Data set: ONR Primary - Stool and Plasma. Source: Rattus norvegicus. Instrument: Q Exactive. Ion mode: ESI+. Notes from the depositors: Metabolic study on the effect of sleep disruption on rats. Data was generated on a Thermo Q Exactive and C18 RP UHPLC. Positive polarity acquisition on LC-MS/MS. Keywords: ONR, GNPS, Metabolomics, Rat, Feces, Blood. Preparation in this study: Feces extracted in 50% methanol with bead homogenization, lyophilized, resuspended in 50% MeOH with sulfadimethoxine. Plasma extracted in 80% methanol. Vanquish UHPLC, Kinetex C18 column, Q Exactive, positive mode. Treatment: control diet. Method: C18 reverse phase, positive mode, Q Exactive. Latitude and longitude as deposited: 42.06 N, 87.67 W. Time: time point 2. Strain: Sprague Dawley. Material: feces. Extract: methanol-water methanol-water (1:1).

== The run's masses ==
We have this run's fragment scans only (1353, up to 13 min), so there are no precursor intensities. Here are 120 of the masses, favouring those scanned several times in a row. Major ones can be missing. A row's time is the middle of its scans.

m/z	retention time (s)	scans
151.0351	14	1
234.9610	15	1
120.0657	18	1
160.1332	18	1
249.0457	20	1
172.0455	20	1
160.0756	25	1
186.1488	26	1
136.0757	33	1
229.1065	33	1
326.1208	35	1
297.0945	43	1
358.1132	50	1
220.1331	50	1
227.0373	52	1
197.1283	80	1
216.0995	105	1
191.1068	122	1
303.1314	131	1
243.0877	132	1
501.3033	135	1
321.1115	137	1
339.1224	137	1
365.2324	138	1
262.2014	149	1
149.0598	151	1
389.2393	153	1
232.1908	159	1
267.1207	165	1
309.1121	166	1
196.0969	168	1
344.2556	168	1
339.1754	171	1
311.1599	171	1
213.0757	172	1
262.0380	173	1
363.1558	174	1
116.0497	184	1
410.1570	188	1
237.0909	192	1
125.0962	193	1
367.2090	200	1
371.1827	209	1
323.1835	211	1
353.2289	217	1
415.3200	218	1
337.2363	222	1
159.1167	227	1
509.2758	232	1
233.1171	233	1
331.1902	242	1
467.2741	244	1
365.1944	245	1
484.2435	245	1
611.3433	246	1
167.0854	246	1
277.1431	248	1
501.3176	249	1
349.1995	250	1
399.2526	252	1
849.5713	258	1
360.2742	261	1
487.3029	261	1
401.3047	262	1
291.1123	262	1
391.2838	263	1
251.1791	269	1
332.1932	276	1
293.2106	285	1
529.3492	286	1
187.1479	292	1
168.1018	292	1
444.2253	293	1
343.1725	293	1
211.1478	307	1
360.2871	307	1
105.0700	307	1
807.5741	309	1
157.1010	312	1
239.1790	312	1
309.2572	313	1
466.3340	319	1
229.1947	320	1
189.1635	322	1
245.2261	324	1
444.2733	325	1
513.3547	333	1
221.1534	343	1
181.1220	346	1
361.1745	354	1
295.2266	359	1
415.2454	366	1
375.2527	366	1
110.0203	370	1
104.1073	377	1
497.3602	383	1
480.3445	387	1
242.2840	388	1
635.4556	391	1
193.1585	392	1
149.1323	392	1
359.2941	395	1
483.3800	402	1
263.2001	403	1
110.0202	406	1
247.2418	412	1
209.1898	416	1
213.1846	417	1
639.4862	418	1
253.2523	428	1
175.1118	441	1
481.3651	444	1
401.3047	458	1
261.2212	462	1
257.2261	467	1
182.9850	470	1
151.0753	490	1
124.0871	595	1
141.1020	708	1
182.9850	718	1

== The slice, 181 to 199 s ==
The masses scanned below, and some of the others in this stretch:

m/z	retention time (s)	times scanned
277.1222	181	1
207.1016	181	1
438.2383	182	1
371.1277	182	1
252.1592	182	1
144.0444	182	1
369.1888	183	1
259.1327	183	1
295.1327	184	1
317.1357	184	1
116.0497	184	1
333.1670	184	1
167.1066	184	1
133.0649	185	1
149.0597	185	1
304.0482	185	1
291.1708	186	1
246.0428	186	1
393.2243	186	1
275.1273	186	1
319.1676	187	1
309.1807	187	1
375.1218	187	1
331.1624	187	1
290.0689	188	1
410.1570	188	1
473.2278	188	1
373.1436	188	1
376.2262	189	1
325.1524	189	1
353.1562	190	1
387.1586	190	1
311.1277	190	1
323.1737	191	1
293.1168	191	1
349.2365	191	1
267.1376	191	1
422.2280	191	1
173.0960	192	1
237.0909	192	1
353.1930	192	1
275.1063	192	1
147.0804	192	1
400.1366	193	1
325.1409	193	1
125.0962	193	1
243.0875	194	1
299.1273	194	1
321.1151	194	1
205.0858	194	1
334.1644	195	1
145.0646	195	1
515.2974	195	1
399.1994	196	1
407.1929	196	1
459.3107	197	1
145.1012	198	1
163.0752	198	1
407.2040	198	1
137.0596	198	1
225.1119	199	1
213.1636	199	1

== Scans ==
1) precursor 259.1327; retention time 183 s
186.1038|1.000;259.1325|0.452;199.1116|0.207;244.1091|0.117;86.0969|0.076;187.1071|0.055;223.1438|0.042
Composition C16H19O3+; not identified further.

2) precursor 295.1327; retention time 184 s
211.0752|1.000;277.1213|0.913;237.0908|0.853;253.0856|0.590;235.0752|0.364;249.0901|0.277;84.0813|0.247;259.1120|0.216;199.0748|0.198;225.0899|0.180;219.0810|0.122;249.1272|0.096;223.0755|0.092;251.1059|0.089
Neutral losses: 2 H2O to 259.1120, C3H6 to 253.0856. Low-mass fragments fit 84.0813 C5H10N+. Commonly read as 84.0813 (lysine or pipecolate immonium), though other structures fit.

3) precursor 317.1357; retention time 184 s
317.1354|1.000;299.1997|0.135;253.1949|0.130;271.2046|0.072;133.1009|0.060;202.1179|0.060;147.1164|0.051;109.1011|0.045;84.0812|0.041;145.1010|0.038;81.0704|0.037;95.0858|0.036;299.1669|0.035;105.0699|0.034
Low-mass fragments fit 145.1010 C11H13+, 133.1009 C10H13+, 109.1011 C8H13+, 84.0812 C5H10N+, 81.0704 C6H9+. Commonly read as 84.0812 (lysine or pipecolate immonium), though other structures fit.

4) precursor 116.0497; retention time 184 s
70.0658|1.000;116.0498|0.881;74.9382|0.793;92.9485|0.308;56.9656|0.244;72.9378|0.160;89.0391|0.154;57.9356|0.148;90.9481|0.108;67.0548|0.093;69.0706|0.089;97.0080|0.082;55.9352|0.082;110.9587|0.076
Best ion formula, uncertain: C8H6N+. May be an in-source fragment. Much of the strong signal is not assigned to this ion.

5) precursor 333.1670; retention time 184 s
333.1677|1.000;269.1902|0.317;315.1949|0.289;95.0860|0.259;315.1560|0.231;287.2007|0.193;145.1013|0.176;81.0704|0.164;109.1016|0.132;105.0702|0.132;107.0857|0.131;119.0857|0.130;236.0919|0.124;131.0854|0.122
Likely formula C17H26O5 ([M+Na]+, ion C17H26NaO5+).

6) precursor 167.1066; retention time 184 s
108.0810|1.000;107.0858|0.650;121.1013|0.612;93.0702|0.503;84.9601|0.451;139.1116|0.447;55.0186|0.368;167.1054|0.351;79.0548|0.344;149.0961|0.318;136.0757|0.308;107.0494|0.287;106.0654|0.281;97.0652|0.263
Neutral losses: H2O to 149.0961, CO to 139.1116, CH2O2 to 121.1013, C2H4O2 to 107.0858. Low-mass fragments fit 139.1116 C9H15O+, 121.1013 C9H13+, 108.0810 C7H10N+, 107.0858 C8H11+, 93.0702 C7H9+.

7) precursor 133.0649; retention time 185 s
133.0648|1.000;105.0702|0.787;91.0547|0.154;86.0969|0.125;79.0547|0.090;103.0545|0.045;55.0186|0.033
Neutral losses: CO to 105.0702, C2H2O to 91.0547. Low-mass fragments fit 105.0702 C8H9+, 103.0545 C8H7+, 91.0547 C7H7+, 86.0969 C5H12N+, 79.0547 C6H7+. Commonly read as 91.0547 (benzyl or tropylium), 86.0969 (leucine or isoleucine immonium), though other structures fit.

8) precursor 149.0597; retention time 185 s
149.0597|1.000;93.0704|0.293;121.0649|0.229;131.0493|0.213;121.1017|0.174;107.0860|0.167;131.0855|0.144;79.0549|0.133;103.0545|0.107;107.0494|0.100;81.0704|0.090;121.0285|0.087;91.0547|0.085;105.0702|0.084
Composition C9H9O2+; not identified further.

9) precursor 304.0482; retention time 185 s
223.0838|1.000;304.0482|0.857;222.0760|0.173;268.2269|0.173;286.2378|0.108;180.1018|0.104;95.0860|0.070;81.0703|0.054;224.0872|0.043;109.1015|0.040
Tentative formulas, best first: C11H14NO7S+, score 0.67. If right, neutral C11H13NO7S, [M+H]+. Low-mass fragments fit 95.0860 C7H11+, 81.0703 C6H9+.

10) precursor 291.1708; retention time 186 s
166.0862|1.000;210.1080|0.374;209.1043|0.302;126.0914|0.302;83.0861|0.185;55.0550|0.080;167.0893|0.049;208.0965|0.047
Low-mass fragments fit 126.0914 C7H12NO+, 83.0861 C6H11+.

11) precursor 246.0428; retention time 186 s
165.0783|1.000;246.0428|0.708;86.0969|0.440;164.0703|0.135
Tentative formulas, best first: C9H12NO5S+, score 0.77. If right, neutral C9H11NO5S, [M+H]+.

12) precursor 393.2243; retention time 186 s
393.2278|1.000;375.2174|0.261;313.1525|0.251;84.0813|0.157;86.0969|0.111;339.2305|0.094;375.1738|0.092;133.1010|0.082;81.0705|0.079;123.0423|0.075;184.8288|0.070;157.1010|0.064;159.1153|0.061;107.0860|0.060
Low-mass fragments fit 157.1010 C12H13+, 133.1010 C10H13+, 86.0969 C5H12N+, 84.0813 C5H10N+, 81.0705 C6H9+. Commonly read as 86.0969 (leucine or isoleucine immonium), 84.0813 (lysine or pipecolate immonium), though other structures fit.

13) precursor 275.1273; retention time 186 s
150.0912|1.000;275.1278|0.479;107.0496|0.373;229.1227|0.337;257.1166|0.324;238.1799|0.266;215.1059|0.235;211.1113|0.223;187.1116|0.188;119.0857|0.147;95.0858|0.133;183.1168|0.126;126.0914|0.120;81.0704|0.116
Best ion formula, uncertain: C16H19O4+.

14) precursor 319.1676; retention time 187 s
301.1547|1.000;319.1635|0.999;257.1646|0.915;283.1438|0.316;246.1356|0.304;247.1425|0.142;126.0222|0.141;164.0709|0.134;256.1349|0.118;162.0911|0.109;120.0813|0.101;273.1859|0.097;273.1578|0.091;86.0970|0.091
Low-mass fragments fit 120.0813 C8H10N+, 86.0970 C5H12N+.

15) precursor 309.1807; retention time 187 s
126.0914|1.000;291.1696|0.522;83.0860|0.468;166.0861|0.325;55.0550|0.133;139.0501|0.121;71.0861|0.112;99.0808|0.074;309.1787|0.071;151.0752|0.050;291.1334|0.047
Best ion formula, uncertain: C16H25N2O4+. This spectrum alone may not be enough to confirm it.

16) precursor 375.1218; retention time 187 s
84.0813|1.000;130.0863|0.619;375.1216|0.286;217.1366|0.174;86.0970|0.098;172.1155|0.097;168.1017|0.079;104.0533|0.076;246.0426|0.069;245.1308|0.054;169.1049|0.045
Tentative formulas, best first: C15H23N2O7S+, score 0.87. If right, neutral C15H22N2O7S, [M+H]+. Low-mass fragments fit 130.0863 C6H12NO2+, 86.0970 C5H12N+, 84.0813 C5H10N+. Commonly read as 84.0813 (lysine or pipecolate immonium), though other structures fit.

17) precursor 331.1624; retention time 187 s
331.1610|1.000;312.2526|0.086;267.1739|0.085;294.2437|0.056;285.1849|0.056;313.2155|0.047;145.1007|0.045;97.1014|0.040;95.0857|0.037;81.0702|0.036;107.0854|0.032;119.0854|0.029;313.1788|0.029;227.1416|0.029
Low-mass fragments fit 119.0854 C9H11+, 107.0854 C8H11+, 97.1014 C7H13+, 95.0857 C7H11+, 81.0702 C6H9+.

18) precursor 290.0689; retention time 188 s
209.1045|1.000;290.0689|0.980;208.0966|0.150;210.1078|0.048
Tentative formulas, best first: C11H16NO6S+, score 0.87. If right, neutral C11H15NO6S, [M+H]+.

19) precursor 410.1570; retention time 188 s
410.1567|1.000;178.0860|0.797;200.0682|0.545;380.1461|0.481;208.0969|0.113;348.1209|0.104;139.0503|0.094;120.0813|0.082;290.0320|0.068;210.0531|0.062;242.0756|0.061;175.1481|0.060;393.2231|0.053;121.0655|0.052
Tentative formulas, best first: C19H20N7O4+, score 0.26. Neutral losses: CH2O to 380.1461. Low-mass fragments fit 139.0503 C6H7N2O2+, 120.0813 C8H10N+.

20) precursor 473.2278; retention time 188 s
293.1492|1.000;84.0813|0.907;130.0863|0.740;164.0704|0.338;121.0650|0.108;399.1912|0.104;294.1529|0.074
Tentative formulas, best first: C25H33N2O7+, score 0.77. Low-mass fragments fit 130.0863 C6H12NO2+, 121.0650 C8H9O+, 84.0813 C5H10N+. Commonly read as 84.0813 (lysine or pipecolate immonium), though other structures fit.

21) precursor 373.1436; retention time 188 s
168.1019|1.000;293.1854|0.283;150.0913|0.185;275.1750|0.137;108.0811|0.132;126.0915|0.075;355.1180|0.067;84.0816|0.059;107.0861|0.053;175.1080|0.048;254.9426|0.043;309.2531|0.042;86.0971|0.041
Low-mass fragments fit 150.0913 C9H12NO+, 126.0915 C7H12NO+, 108.0811 C7H10N+, 107.0861 C8H11+.

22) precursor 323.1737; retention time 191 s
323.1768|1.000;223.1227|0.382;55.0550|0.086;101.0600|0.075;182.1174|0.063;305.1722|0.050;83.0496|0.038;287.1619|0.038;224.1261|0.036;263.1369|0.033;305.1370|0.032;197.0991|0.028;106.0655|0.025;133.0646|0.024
Best ion formula, uncertain: C20H23N2O2+.

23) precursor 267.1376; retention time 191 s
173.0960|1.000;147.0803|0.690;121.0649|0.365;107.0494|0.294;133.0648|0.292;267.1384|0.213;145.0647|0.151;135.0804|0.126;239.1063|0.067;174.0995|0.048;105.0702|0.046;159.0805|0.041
Composition C18H19O2+; not identified further.
Ranked candidates for C18H18O2 [M+H]+:
  C=CCc1ccc2c(c1)C(C)C(c1ccc(O)cc1)O2, p=23%
  Dienestrol, CC=C(C(=CC)c1ccc(O)cc1)c1ccc(O)cc1, p=3%
  something else, p=74%

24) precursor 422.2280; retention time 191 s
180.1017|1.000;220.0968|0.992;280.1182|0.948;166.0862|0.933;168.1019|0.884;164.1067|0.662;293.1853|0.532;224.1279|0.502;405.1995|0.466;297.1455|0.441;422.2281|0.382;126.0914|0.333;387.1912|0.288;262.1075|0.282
Likely formula C21H31N3O6 ([M+H]+, ion C21H32N3O6+). Class: Carboxylic acids and derivatives.

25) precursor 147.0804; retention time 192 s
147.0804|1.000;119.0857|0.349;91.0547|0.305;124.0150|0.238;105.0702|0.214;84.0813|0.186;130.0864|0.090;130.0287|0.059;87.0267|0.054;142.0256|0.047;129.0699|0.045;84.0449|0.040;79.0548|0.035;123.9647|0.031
Neutral losses: H2O to 129.0699, CO to 119.0857, C2H2O to 105.0702. Low-mass fragments fit 129.0699 C10H9+, 119.0857 C9H11+, 105.0702 C8H9+, 91.0547 C7H7+, 84.0813 C5H10N+. Commonly read as 91.0547 (benzyl or tropylium), 84.0813 (lysine or pipecolate immonium), though other structures fit.

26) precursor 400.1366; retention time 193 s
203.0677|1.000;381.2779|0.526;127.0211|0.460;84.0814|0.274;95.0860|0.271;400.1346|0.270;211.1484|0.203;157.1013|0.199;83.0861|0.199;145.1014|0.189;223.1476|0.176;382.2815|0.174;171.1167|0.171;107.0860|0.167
Low-mass fragments fit 171.1167 C13H15+, 157.1013 C12H13+, 145.1014 C11H13+, 95.0860 C7H11+, 83.0861 C6H11+.

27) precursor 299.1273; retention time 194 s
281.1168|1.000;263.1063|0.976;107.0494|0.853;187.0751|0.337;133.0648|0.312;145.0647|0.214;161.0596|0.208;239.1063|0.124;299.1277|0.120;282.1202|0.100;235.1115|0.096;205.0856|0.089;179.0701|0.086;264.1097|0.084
Level 2: Enterolactone | C18H18O4 | [M+H]+ | O=C1OCC(Cc2cccc(O)c2)C1Cc1cccc(O)c1 A positional isomer or stereoisomer could give the same spectrum. (Lignans, neolignans and related compounds / Furanoid lignans)

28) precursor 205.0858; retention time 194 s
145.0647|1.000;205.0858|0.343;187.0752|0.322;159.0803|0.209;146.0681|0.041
Composition C12H13O3+; not identified further.

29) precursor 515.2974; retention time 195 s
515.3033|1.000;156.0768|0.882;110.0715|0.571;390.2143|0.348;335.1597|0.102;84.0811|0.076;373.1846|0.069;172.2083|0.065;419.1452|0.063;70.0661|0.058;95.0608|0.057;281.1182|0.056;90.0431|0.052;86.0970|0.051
Tentative formulas, best first: C26H39N6O5+, score 0.17. Low-mass fragments fit 156.0768 C6H10N3O2+, 110.0715 C5H8N3+, 95.0608 C5H7N2+, 86.0970 C5H12N+, 84.0811 C5H10N+. Commonly read as 110.0715 (histidine immonium), though other structures fit.

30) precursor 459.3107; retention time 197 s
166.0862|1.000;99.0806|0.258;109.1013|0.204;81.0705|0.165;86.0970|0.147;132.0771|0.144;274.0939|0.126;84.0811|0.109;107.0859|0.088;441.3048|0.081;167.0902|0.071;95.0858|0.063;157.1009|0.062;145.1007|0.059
Low-mass fragments fit 109.1013 C8H13+, 107.0859 C8H11+, 99.0806 C6H11O+, 86.0970 C5H12N+, 84.0811 C5H10N+.

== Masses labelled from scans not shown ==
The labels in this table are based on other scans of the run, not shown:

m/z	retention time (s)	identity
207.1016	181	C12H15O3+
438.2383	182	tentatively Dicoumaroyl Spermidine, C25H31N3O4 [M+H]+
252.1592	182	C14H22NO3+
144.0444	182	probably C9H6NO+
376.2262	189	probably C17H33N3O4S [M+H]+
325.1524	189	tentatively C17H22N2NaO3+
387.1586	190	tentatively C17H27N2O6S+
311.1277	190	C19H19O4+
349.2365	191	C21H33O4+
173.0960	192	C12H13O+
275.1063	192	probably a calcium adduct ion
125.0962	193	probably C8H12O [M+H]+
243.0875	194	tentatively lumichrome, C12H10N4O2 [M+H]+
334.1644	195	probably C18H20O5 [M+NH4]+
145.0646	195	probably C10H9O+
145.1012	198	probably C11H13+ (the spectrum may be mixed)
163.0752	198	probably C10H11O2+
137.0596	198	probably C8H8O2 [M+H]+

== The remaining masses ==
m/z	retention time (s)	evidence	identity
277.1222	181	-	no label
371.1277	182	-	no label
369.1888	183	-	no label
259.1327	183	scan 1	C16H19O3+
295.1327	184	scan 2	no label
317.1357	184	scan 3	no label
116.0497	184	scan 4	tentatively C8H6N+ (the spectrum may be mixed)
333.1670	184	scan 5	probably C17H26O5 [M+Na]+
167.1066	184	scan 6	no label
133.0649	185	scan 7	no label
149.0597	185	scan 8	C9H9O2+
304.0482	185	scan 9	no label
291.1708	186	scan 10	no label
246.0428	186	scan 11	no label
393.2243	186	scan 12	no label
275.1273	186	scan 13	tentatively C16H19O4+
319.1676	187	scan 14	no label
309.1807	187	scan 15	tentatively C16H25N2O4+
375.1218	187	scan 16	no label
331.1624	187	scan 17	no label
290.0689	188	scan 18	no label
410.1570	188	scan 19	no label
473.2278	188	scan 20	no label
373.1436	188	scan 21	no label
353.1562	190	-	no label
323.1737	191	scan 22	tentatively C20H23N2O2+
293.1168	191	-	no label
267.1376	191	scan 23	C18H19O2+
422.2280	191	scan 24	probably C21H31N3O6 [M+H]+
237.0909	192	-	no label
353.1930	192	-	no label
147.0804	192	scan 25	no label
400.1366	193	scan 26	no label
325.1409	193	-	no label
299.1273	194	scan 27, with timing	putatively Enterolactone, C18H18O4 [M+H]+, though it may just be [M+H-H2O]+ of the molecule that gives 334.1644 (C18H20O5)
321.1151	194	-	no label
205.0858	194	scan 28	C12H13O3+
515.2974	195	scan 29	no label
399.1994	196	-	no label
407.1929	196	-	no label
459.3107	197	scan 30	no label
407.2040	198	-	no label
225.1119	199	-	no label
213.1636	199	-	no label